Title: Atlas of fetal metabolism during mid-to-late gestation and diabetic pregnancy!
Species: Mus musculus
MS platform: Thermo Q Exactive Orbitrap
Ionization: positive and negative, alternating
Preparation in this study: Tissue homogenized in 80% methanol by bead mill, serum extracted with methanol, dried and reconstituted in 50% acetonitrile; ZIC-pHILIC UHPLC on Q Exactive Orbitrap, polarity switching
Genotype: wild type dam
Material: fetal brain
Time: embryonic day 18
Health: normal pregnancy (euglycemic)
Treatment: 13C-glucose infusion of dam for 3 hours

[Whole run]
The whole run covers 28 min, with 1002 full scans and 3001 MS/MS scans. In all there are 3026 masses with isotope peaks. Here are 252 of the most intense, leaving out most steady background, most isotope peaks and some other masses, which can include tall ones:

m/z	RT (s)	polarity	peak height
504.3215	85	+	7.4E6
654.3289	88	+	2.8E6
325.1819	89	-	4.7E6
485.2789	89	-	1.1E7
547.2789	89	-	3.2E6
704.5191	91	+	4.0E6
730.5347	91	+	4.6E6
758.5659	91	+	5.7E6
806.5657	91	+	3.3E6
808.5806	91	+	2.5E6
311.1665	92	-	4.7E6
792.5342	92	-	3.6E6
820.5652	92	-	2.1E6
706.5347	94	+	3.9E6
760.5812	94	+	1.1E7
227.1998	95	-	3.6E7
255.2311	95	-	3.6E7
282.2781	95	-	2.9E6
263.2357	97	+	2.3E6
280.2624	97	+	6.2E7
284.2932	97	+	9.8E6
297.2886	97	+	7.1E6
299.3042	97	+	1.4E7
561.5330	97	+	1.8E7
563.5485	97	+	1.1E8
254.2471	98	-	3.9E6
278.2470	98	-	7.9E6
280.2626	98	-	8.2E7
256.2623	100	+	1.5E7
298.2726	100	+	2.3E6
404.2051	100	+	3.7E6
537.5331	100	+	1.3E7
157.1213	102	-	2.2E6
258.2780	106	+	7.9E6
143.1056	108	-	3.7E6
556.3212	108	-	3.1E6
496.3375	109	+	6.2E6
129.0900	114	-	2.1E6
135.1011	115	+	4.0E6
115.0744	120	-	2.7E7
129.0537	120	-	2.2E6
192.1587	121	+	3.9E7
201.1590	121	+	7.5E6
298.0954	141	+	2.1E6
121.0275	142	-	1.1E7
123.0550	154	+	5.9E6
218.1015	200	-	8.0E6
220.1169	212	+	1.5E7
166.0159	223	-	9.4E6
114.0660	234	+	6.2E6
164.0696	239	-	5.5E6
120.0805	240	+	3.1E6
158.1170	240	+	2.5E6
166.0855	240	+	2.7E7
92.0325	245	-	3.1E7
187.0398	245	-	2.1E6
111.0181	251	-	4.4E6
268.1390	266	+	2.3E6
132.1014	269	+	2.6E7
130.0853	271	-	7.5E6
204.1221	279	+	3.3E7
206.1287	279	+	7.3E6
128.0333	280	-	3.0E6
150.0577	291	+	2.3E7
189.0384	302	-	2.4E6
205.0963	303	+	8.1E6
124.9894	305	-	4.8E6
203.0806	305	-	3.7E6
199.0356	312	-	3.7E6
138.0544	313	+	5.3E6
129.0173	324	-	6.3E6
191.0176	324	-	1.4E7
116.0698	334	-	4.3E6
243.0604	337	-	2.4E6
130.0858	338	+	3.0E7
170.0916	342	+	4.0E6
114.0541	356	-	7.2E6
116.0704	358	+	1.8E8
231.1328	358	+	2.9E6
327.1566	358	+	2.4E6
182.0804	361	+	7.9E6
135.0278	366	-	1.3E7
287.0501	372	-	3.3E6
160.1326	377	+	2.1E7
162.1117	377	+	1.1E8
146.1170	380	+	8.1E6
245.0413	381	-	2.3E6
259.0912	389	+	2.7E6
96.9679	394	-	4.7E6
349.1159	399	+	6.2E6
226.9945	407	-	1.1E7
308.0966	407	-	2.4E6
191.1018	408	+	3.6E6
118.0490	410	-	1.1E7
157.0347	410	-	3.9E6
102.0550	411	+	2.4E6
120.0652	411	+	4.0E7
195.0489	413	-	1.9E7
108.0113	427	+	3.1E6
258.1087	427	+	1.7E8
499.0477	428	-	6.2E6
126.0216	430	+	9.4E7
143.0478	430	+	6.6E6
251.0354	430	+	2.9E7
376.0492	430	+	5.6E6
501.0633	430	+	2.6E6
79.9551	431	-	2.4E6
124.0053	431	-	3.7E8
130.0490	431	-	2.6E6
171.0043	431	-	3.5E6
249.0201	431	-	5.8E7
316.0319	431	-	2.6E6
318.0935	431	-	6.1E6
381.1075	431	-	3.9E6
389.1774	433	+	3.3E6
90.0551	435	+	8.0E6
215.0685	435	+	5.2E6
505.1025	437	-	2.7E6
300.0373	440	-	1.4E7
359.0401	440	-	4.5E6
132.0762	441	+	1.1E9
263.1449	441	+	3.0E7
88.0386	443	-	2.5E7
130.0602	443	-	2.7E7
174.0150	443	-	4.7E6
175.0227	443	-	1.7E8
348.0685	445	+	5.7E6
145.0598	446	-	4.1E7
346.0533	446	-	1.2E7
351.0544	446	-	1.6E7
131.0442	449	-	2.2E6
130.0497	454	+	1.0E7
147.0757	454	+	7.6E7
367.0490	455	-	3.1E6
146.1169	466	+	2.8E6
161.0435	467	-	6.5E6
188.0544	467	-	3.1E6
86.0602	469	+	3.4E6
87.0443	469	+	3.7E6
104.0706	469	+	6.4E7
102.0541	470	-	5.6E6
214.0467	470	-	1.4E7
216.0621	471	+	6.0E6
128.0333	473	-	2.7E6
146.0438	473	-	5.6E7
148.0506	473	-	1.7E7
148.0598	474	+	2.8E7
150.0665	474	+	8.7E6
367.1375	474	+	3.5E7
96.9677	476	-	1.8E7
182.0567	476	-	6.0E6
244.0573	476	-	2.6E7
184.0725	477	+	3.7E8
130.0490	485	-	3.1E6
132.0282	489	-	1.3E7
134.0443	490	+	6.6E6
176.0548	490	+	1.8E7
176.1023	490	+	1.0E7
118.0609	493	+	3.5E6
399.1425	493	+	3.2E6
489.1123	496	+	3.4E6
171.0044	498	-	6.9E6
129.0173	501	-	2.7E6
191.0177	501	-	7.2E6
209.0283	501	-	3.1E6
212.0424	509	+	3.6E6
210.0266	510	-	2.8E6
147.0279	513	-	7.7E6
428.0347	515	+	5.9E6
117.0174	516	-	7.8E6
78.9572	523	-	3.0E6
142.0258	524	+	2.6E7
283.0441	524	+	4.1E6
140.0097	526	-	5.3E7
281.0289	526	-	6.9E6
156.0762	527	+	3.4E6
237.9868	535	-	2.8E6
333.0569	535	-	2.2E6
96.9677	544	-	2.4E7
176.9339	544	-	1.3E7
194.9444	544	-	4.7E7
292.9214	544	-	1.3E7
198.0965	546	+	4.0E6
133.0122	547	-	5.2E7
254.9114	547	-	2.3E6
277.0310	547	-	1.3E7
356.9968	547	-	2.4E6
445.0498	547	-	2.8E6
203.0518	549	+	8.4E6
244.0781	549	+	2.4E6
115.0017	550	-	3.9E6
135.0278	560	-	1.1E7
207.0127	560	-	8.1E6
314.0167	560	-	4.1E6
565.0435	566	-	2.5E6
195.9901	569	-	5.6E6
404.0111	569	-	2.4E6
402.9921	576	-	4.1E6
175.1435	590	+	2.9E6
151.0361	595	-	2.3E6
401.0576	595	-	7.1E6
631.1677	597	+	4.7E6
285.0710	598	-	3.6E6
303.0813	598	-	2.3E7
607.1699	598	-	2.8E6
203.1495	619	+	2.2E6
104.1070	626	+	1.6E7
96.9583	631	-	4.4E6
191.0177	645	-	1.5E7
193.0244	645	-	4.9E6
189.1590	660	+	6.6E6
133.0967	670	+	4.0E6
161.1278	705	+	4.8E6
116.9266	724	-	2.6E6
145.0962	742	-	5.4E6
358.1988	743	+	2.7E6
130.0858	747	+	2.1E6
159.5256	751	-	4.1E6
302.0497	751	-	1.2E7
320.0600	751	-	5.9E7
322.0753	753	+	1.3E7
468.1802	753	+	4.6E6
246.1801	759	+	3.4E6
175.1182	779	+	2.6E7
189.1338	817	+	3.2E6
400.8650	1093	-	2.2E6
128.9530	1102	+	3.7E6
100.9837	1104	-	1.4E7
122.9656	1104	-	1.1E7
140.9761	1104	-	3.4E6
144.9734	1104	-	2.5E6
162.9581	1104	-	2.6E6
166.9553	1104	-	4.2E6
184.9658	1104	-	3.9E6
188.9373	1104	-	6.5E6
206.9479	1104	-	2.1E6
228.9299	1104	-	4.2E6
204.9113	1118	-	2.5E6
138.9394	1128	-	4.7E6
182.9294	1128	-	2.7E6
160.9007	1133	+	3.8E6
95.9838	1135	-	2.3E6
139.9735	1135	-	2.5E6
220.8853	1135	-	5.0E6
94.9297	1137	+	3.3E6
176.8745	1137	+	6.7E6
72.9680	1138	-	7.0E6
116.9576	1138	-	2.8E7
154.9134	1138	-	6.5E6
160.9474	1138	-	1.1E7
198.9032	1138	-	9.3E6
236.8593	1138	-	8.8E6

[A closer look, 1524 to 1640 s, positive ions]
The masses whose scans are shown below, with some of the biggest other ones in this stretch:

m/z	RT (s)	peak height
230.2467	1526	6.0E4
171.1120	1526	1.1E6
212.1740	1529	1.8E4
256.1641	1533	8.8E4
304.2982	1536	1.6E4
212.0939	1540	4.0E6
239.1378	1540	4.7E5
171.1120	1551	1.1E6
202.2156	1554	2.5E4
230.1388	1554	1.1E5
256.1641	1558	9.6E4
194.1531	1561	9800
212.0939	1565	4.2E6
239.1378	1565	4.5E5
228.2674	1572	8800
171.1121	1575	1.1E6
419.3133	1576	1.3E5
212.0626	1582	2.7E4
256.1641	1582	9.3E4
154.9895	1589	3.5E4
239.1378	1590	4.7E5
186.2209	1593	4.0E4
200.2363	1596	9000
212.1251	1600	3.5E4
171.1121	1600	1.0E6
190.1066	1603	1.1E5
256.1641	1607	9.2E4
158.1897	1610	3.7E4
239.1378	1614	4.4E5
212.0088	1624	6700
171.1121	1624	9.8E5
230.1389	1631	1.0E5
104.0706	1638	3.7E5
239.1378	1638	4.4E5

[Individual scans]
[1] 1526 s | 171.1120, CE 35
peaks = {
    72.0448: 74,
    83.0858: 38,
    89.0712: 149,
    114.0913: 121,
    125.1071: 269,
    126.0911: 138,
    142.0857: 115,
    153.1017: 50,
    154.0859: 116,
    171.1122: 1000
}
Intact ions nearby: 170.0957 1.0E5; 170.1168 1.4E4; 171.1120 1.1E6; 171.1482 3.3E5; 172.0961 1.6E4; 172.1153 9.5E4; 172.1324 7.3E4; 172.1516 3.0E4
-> The ion is C8H15N2O2+.
Peak formulas, by exact mass: 171.1122 precursor | 154.0859 C8H12NO2+ (NH3 lost) | 153.1017 C8H13N2O+ (H2O lost) | 142.0857 C7H12NO2+ (CH3N lost) | 126.0911 C7H12NO+ (CH3NO lost) | 125.1071 C7H13N2+ (CH2O2 lost) | 114.0913 C6H12NO+ (C2H3NO lost) | 89.0712 C3H9N2O+ (C5H6O lost) | 83.0858 C6H11+ (C2H4N2O2 lost) | 72.0448 C3H6NO+ (C5H9NO lost)
Structure candidates for C8H14N2O2 [M+H]+, most likely first: 1,5-diazecane-2,6-dione, O=C1CCCCNC(=O)CCN1: 10% | not listed: 90%

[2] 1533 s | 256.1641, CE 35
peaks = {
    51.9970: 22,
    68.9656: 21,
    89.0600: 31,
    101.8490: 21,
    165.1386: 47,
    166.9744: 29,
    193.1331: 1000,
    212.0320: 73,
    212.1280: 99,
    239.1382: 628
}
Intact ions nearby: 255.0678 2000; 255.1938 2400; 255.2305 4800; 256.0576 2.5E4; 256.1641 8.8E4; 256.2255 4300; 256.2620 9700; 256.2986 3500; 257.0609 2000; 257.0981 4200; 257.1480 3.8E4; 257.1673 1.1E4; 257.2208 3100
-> C12H22N3O3+; most likely C12H18N2O3 as [M+NH4]+. No structure assigned.
Peak formulas, by exact mass: 239.1382 C12H19N2O3+ (NH3 lost) | 212.1280 C11H18NO3+ (CH4N2 lost) | 193.1331 C11H17N2O+ (CH5NO2 lost) | 165.1386 C10H17N2+ (C2H5NO3 lost)

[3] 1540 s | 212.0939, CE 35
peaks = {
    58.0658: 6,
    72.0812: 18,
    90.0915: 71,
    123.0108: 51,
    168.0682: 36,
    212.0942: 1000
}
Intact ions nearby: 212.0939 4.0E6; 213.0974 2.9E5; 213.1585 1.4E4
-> The ion is C7H18NO4S+. Class: Organic sulfonic acids and derivatives.
Peak formulas, by exact mass: 212.0942 precursor | 168.0682 C5H14NO3S+ (C2H4O lost) | 123.0108 C3H7O3S+ (C4H11NO lost) | 90.0915 C4H12NO+ | 72.0812 C4H10N+ | 58.0658 C3H8N+

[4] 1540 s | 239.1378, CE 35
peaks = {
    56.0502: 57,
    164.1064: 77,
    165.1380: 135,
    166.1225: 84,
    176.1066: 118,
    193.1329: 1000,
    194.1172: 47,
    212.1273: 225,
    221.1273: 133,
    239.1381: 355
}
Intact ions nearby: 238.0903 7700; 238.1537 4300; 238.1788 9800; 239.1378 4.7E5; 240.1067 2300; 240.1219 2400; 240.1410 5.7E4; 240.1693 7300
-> The ion is C12H19N2O3+. Class: Carboxylic acids and derivatives.
Peak formulas, by exact mass: 239.1381 precursor | 221.1273 C12H17N2O2+ (H2O lost) | 212.1273 C11H18NO3+ (HCN lost) | 194.1172 C11H16NO2+ (CH3NO lost) | 193.1329 C11H17N2O+ (CH2O2 lost) | 176.1066 C11H14NO+ (CH5NO2 lost) | 166.1225 C10H16NO+ (C2H3NO2 lost) | 165.1380 C10H17N2+ (C2H2O3 lost) | 164.1064 C10H14NO+ (C2H5NO2 lost) | 56.0502 C3H6N+
Structure candidates for C12H18N2O3 [M+H]+, most likely first: O=C(O)C1C2CNCC(C2)C2CCCC(=O)N21: 4% | 2-amino-6-(2-formyl-5-methylpyrrol-1-yl)hexanoic acid, Cc1ccc(C=O)n1CCCCC(N)C(=O)O (in silico): 4% | O=C(O)C1CC2(CN1)CC1(CCCC1)NC2=O: 3% | not listed: 89%

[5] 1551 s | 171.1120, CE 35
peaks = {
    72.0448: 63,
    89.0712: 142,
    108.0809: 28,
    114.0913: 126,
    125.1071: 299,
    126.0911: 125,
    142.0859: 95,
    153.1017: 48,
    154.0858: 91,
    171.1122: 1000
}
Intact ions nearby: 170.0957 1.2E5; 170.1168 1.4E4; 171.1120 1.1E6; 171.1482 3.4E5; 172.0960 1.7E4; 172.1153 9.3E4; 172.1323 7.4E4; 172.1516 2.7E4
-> The ion is C8H15N2O2+.
Peak formulas, by exact mass: 171.1122 precursor | 154.0858 C8H12NO2+ (NH3 lost) | 153.1017 C8H13N2O+ (H2O lost) | 142.0859 C7H12NO2+ (CH3N lost) | 126.0911 C7H12NO+ (CH3NO lost) | 125.1071 C7H13N2+ (CH2O2 lost) | 114.0913 C6H12NO+ (C2H3NO lost) | 108.0809 C7H10N+ (CH5NO2 lost) | 89.0712 C3H9N2O+ (C5H6O lost) | 72.0448 C3H6NO+ (C5H9NO lost)
Structure candidates for C8H14N2O2 [M+H]+, most likely first: 1,5-diazecane-2,6-dione, O=C1CCCCNC(=O)CCN1: 10% | not listed: 90%

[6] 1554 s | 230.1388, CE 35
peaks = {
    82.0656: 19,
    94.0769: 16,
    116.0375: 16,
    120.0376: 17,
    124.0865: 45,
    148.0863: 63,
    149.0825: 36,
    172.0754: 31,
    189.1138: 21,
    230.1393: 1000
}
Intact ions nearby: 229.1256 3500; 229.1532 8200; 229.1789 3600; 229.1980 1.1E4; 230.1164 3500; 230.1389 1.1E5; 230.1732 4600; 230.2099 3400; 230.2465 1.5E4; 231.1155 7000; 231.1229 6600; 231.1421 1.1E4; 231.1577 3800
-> The ion is C12H16N5+.
Peak formulas, by exact mass: 230.1393 precursor | 189.1138 C10H13N4+ (C2H3N lost) | 149.0825 C7H9N4+ (C5H7N lost) | 148.0863 C8H10N3+ (C4H6N2 lost) | 124.0865 C6H10N3+ | 116.0375 C7H4N2+• | 82.0656 C5H8N+

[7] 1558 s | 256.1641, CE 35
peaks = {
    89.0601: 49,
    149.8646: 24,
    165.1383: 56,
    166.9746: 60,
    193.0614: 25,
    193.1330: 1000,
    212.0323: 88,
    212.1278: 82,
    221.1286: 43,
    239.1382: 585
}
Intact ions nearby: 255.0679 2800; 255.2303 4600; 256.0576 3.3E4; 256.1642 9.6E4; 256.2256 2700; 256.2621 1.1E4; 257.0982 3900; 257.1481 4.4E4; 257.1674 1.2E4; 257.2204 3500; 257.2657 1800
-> C12H22N3O3+; most likely C12H18N2O3 as [M+NH4]+. No structure assigned.
Peak formulas, by exact mass: 239.1382 C12H19N2O3+ (NH3 lost) | 221.1286 C12H17N2O2+ (H2O + NH3 lost) | 212.1278 C11H18NO3+ (CH4N2 lost) | 193.1330 C11H17N2O+ (CH5NO2 lost) | 165.1383 C10H17N2+ (C2H5NO3 lost)

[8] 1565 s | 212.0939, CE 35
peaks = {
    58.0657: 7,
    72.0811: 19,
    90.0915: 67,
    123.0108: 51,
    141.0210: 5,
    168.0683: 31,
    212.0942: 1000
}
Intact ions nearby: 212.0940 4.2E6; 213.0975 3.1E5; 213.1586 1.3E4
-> The ion is C7H18NO4S+. Class: Organic sulfonic acids and derivatives.
Peak formulas, by exact mass: 212.0942 precursor | 168.0683 C5H14NO3S+ (C2H4O lost) | 141.0210 C3H9O4S+ (C4H9N lost) | 123.0108 C3H7O3S+ (C4H11NO lost) | 90.0915 C4H12NO+ | 72.0811 C4H10N+ | 58.0657 C3H8N+

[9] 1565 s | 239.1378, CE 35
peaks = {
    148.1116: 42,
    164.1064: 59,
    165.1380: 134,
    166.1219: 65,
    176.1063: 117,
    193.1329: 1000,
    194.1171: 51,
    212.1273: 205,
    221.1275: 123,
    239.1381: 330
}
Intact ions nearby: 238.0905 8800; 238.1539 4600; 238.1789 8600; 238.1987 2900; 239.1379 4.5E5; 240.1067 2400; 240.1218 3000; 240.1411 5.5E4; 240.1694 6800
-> The ion is C12H19N2O3+.
Peak formulas, by exact mass: 239.1381 precursor | 221.1275 C12H17N2O2+ (H2O lost) | 212.1273 C11H18NO3+ (HCN lost) | 194.1171 C11H16NO2+ (CH3NO lost) | 193.1329 C11H17N2O+ (CH2O2 lost) | 176.1063 C11H14NO+ (CH5NO2 lost) | 166.1219 C10H16NO+ (C2H3NO2 lost) | 165.1380 C10H17N2+ (C2H2O3 lost) | 164.1064 C10H14NO+ (C2H5NO2 lost) | 148.1116 C10H14N+ (C2H5NO3 lost)
Structure candidates for C12H18N2O3 [M+H]+, most likely first: O=C(O)C1C2CNCC(C2)C2CCCC(=O)N21: 4% | 2-amino-6-(2-formyl-5-methylpyrrol-1-yl)hexanoic acid, Cc1ccc(C=O)n1CCCCC(N)C(=O)O (in silico): 4% | O=C(O)C1CC2(CN1)CC1(CCCC1)NC2=O: 3% | not listed: 89%

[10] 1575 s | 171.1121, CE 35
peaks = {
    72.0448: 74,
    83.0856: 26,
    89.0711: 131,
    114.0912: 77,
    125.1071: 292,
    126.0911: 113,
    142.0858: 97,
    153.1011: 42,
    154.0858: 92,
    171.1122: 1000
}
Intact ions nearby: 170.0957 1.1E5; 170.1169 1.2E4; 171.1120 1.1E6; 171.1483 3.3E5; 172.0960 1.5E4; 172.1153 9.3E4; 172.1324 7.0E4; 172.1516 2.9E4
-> The ion is C8H15N2O2+.
Peak formulas, by exact mass: 171.1122 precursor | 154.0858 C8H12NO2+ (NH3 lost) | 153.1011 C8H13N2O+ (H2O lost) | 142.0858 C7H12NO2+ (CH3N lost) | 126.0911 C7H12NO+ (CH3NO lost) | 125.1071 C7H13N2+ (CH2O2 lost) | 114.0912 C6H12NO+ (C2H3NO lost) | 89.0711 C3H9N2O+ (C5H6O lost) | 83.0856 C6H11+ (C2H4N2O2 lost) | 72.0448 C3H6NO+ (C5H9NO lost)
Structure candidates for C8H14N2O2 [M+H]+, most likely first: 1,5-diazecane-2,6-dione, O=C1CCCCNC(=O)CCN1: 10% | not listed: 90%

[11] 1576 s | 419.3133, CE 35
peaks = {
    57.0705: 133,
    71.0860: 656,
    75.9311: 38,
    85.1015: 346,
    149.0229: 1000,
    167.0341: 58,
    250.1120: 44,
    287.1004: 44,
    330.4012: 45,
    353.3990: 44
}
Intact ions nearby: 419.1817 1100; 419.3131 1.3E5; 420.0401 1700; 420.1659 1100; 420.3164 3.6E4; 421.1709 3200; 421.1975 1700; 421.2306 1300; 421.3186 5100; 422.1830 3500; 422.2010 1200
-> The ion is C26H43O4+. Class: Benzene and substituted derivatives.
Peak formulas, by exact mass: 167.0341 C8H7O4+ | 149.0229 C8H5O3+ | 85.1015 C6H13+ | 71.0860 C5H11+ | 57.0705 C4H9+

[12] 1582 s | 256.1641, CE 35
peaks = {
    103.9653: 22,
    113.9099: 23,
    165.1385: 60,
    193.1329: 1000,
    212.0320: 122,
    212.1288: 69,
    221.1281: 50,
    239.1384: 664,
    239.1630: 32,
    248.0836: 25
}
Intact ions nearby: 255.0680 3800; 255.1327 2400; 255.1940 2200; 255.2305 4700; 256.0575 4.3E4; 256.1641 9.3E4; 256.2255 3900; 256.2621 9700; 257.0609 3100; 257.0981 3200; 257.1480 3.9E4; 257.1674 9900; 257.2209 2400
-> C12H22N3O3+; most likely C12H18N2O3 as [M+NH4]+. No structure assigned.
Peak formulas, by exact mass: 239.1384 C12H19N2O3+ (NH3 lost) | 221.1281 C12H17N2O2+ (H2O + NH3 lost) | 212.1288 C11H18NO3+ (CH4N2 lost) | 193.1329 C11H17N2O+ (CH5NO2 lost) | 165.1385 C10H17N2+ (C2H5NO3 lost)

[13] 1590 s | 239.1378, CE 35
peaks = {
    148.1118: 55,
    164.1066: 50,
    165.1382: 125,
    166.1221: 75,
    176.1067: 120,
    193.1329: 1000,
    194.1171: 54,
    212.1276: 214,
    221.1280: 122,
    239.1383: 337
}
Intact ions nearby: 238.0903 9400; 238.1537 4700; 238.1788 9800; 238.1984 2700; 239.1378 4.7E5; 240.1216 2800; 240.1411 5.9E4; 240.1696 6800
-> The ion is C12H19N2O3+. Class: Carboxylic acids and derivatives.
Peak formulas, by exact mass: 239.1383 precursor | 221.1280 C12H17N2O2+ (H2O lost) | 212.1276 C11H18NO3+ (HCN lost) | 194.1171 C11H16NO2+ (CH3NO lost) | 193.1329 C11H17N2O+ (CH2O2 lost) | 176.1067 C11H14NO+ (CH5NO2 lost) | 166.1221 C10H16NO+ (C2H3NO2 lost) | 165.1382 C10H17N2+ (C2H2O3 lost) | 164.1066 C10H14NO+ (C2H5NO2 lost) | 148.1118 C10H14N+ (C2H5NO3 lost)
Structure candidates for C12H18N2O3 [M+H]+, most likely first: O=C(O)C1C2CNCC(C2)C2CCCC(=O)N21: 4% | 2-amino-6-(2-formyl-5-methylpyrrol-1-yl)hexanoic acid, Cc1ccc(C=O)n1CCCCC(N)C(=O)O (in silico): 4% | O=C(O)C1CC2(CN1)CC1(CCCC1)NC2=O: 3% | not listed: 89%

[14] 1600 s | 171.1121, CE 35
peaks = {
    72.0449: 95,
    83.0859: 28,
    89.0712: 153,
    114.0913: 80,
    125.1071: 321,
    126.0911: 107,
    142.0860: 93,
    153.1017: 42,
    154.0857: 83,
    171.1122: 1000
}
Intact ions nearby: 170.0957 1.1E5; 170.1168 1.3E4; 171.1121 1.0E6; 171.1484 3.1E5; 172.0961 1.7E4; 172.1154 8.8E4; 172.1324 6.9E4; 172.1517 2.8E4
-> The ion is C8H15N2O2+.
Peak formulas, by exact mass: 171.1122 precursor | 154.0857 C8H12NO2+ (NH3 lost) | 153.1017 C8H13N2O+ (H2O lost) | 142.0860 C7H12NO2+ (CH3N lost) | 126.0911 C7H12NO+ (CH3NO lost) | 125.1071 C7H13N2+ (CH2O2 lost) | 114.0913 C6H12NO+ (C2H3NO lost) | 89.0712 C3H9N2O+ (C5H6O lost) | 83.0859 C6H11+ (C2H4N2O2 lost) | 72.0449 C3H6NO+ (C5H9NO lost)
Structure candidates for C8H14N2O2 [M+H]+, most likely first: 1,5-diazecane-2,6-dione, O=C1CCCCNC(=O)CCN1: 10% | not listed: 90%

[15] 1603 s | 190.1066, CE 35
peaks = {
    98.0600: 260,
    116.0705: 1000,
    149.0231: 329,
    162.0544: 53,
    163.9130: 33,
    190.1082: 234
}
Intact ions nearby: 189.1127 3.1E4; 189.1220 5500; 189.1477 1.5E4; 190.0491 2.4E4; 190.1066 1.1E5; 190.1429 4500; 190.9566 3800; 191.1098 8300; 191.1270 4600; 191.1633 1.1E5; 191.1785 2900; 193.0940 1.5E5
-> The ion is C8H16NO4+. Class: Carboxylic acids and derivatives.
Peak formulas, by exact mass: 190.1082 precursor | 116.0705 C5H10NO2+ (C3H6O2 lost) | 98.0600 C5H8NO+ (C3H8O3 lost)

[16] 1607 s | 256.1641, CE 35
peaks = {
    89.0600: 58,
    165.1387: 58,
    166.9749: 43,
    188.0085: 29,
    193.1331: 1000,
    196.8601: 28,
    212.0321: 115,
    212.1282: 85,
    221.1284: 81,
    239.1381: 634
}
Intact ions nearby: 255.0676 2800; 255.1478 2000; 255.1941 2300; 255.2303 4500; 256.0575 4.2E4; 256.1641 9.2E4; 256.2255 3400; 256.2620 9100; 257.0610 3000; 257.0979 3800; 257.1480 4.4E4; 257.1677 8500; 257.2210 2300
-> C12H22N3O3+; most likely C12H18N2O3 as [M+NH4]+. No structure assigned.
Peak formulas, by exact mass: 239.1381 C12H19N2O3+ (NH3 lost) | 221.1284 C12H17N2O2+ (H2O + NH3 lost) | 212.1282 C11H18NO3+ (CH4N2 lost) | 193.1331 C11H17N2O+ (CH5NO2 lost) | 165.1387 C10H17N2+ (C2H5NO3 lost)

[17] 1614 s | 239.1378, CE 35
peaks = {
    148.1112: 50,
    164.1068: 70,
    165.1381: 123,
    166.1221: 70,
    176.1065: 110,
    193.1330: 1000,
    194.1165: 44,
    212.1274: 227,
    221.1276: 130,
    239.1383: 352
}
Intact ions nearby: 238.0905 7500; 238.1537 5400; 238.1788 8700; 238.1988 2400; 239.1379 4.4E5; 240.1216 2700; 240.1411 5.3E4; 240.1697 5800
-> The ion is C12H19N2O3+. Class: Carboxylic acids and derivatives.
Peak formulas, by exact mass: 239.1383 precursor | 221.1276 C12H17N2O2+ (H2O lost) | 212.1274 C11H18NO3+ (HCN lost) | 194.1165 C11H16NO2+ (CH3NO lost) | 193.1330 C11H17N2O+ (CH2O2 lost) | 176.1065 C11H14NO+ (CH5NO2 lost) | 166.1221 C10H16NO+ (C2H3NO2 lost) | 165.1381 C10H17N2+ (C2H2O3 lost) | 164.1068 C10H14NO+ (C2H5NO2 lost) | 148.1112 C10H14N+ (C2H5NO3 lost)
Structure candidates for C12H18N2O3 [M+H]+, most likely first: O=C(O)C1C2CNCC(C2)C2CCCC(=O)N21: 4% | 2-amino-6-(2-formyl-5-methylpyrrol-1-yl)hexanoic acid, Cc1ccc(C=O)n1CCCCC(N)C(=O)O (in silico): 4% | O=C(O)C1CC2(CN1)CC1(CCCC1)NC2=O: 3% | not listed: 89%

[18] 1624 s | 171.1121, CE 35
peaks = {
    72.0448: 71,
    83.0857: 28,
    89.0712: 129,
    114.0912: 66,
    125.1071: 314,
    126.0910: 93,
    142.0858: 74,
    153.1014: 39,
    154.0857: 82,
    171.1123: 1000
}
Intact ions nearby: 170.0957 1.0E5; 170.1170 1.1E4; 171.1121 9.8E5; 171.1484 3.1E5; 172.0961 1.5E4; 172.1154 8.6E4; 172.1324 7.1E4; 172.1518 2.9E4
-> The ion is C8H15N2O2+.
Peak formulas, by exact mass: 171.1123 precursor | 154.0857 C8H12NO2+ (NH3 lost) | 153.1014 C8H13N2O+ (H2O lost) | 142.0858 C7H12NO2+ (CH3N lost) | 126.0910 C7H12NO+ (CH3NO lost) | 125.1071 C7H13N2+ (CH2O2 lost) | 114.0912 C6H12NO+ (C2H3NO lost) | 89.0712 C3H9N2O+ (C5H6O lost) | 83.0857 C6H11+ (C2H4N2O2 lost) | 72.0448 C3H6NO+ (C5H9NO lost)
Structure candidates for C8H14N2O2 [M+H]+, most likely first: 1,5-diazecane-2,6-dione, O=C1CCCCNC(=O)CCN1: 10% | not listed: 90%

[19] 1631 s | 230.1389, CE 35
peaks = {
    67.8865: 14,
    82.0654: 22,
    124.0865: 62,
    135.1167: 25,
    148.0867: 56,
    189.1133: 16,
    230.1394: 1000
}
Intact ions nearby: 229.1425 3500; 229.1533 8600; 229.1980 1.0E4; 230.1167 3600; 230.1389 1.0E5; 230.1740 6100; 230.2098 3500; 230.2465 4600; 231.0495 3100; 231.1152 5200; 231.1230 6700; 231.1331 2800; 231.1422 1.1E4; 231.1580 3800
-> The ion is C12H16N5+. Class: Diazines.
Peak formulas, by exact mass: 230.1394 precursor | 189.1133 C10H13N4+ (C2H3N lost) | 148.0867 C8H10N3+ (C4H6N2 lost) | 124.0865 C6H10N3+ | 82.0654 C5H8N+

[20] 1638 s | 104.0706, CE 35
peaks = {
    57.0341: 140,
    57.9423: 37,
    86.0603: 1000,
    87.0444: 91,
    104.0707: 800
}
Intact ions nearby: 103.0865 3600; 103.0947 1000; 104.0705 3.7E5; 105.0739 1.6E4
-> The ion is C4H10NO2+.
Peak formulas, by exact mass: 104.0707 precursor | 87.0444 C4H7O2+ (NH3 lost) | 86.0603 C4H8NO+ (H2O lost) | 57.0341 C3H5O+ (CH5NO lost)
Structure candidates for C4H9NO2 [M+H]+, most likely first: HBA, CC(O)CC(N)=O: 6% | amino(oxetan-3-yl)methanol, NC(O)C1COC1: 4% | 3-amino-2-hydroxybutanal, CC(N)C(O)C=O: 4% | not listed: 86%

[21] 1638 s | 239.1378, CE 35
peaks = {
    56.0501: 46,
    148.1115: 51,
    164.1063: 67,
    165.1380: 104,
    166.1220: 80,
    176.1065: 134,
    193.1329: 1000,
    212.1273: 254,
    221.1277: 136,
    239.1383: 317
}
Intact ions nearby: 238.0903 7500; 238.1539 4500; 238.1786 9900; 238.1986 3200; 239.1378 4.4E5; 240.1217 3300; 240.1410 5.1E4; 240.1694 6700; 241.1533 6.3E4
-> The ion is C12H19N2O3+. Class: Carboxylic acids and derivatives.
Peak formulas, by exact mass: 239.1383 precursor | 221.1277 C12H17N2O2+ (H2O lost) | 212.1273 C11H18NO3+ (HCN lost) | 193.1329 C11H17N2O+ (CH2O2 lost) | 176.1065 C11H14NO+ (CH5NO2 lost) | 166.1220 C10H16NO+ (C2H3NO2 lost) | 165.1380 C10H17N2+ (C2H2O3 lost) | 164.1063 C10H14NO+ (C2H5NO2 lost) | 148.1115 C10H14N+ (C2H5NO3 lost) | 56.0501 C3H6N+

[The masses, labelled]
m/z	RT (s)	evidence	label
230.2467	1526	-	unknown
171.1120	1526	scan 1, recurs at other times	C8H15N2O2+ (perhaps background, or a peak's tail)
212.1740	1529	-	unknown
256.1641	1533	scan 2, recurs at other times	probably C12H18N2O3 [M+NH4]+ (perhaps background, or a peak's tail)
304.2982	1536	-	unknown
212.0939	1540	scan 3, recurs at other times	C7H18NO4S+ (perhaps background, or a peak's tail)
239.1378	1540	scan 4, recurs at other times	C12H19N2O3+ (perhaps background, or a peak's tail)
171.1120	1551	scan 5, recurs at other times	C8H15N2O2+ (perhaps background, or a peak's tail)
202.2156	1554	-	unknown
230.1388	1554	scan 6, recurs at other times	C12H16N5+ (perhaps background, or a peak's tail)
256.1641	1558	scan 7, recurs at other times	probably C12H18N2O3 [M+NH4]+ (perhaps background, or a peak's tail)
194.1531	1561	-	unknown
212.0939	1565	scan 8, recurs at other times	C7H18NO4S+ (perhaps background, or a peak's tail)
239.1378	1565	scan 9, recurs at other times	C12H19N2O3+ (perhaps background, or a peak's tail)
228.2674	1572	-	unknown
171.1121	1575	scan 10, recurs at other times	C8H15N2O2+ (perhaps background, or a peak's tail)
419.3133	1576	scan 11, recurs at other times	C26H43O4+ (perhaps background, or a peak's tail)
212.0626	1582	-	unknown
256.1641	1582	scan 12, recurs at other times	probably C12H18N2O3 [M+NH4]+ (perhaps background, or a peak's tail)
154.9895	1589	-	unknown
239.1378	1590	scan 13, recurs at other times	C12H19N2O3+ (perhaps background, or a peak's tail)
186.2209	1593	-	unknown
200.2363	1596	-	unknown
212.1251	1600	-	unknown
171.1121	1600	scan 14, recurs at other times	C8H15N2O2+ (perhaps background, or a peak's tail)
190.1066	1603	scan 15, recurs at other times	C8H16NO4+ (perhaps background, or a peak's tail)
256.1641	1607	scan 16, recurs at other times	probably C12H18N2O3 [M+NH4]+ (perhaps background, or a peak's tail)
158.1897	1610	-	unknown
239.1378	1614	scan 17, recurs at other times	C12H19N2O3+ (perhaps background, or a peak's tail)
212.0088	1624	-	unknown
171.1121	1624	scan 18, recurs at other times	C8H15N2O2+ (perhaps background, or a peak's tail)
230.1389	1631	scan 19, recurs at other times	C12H16N5+ (perhaps background, or a peak's tail)
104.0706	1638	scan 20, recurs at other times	C4H10NO2+ (perhaps background, or a peak's tail)
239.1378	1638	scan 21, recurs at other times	C12H19N2O3+ (perhaps background, or a peak's tail)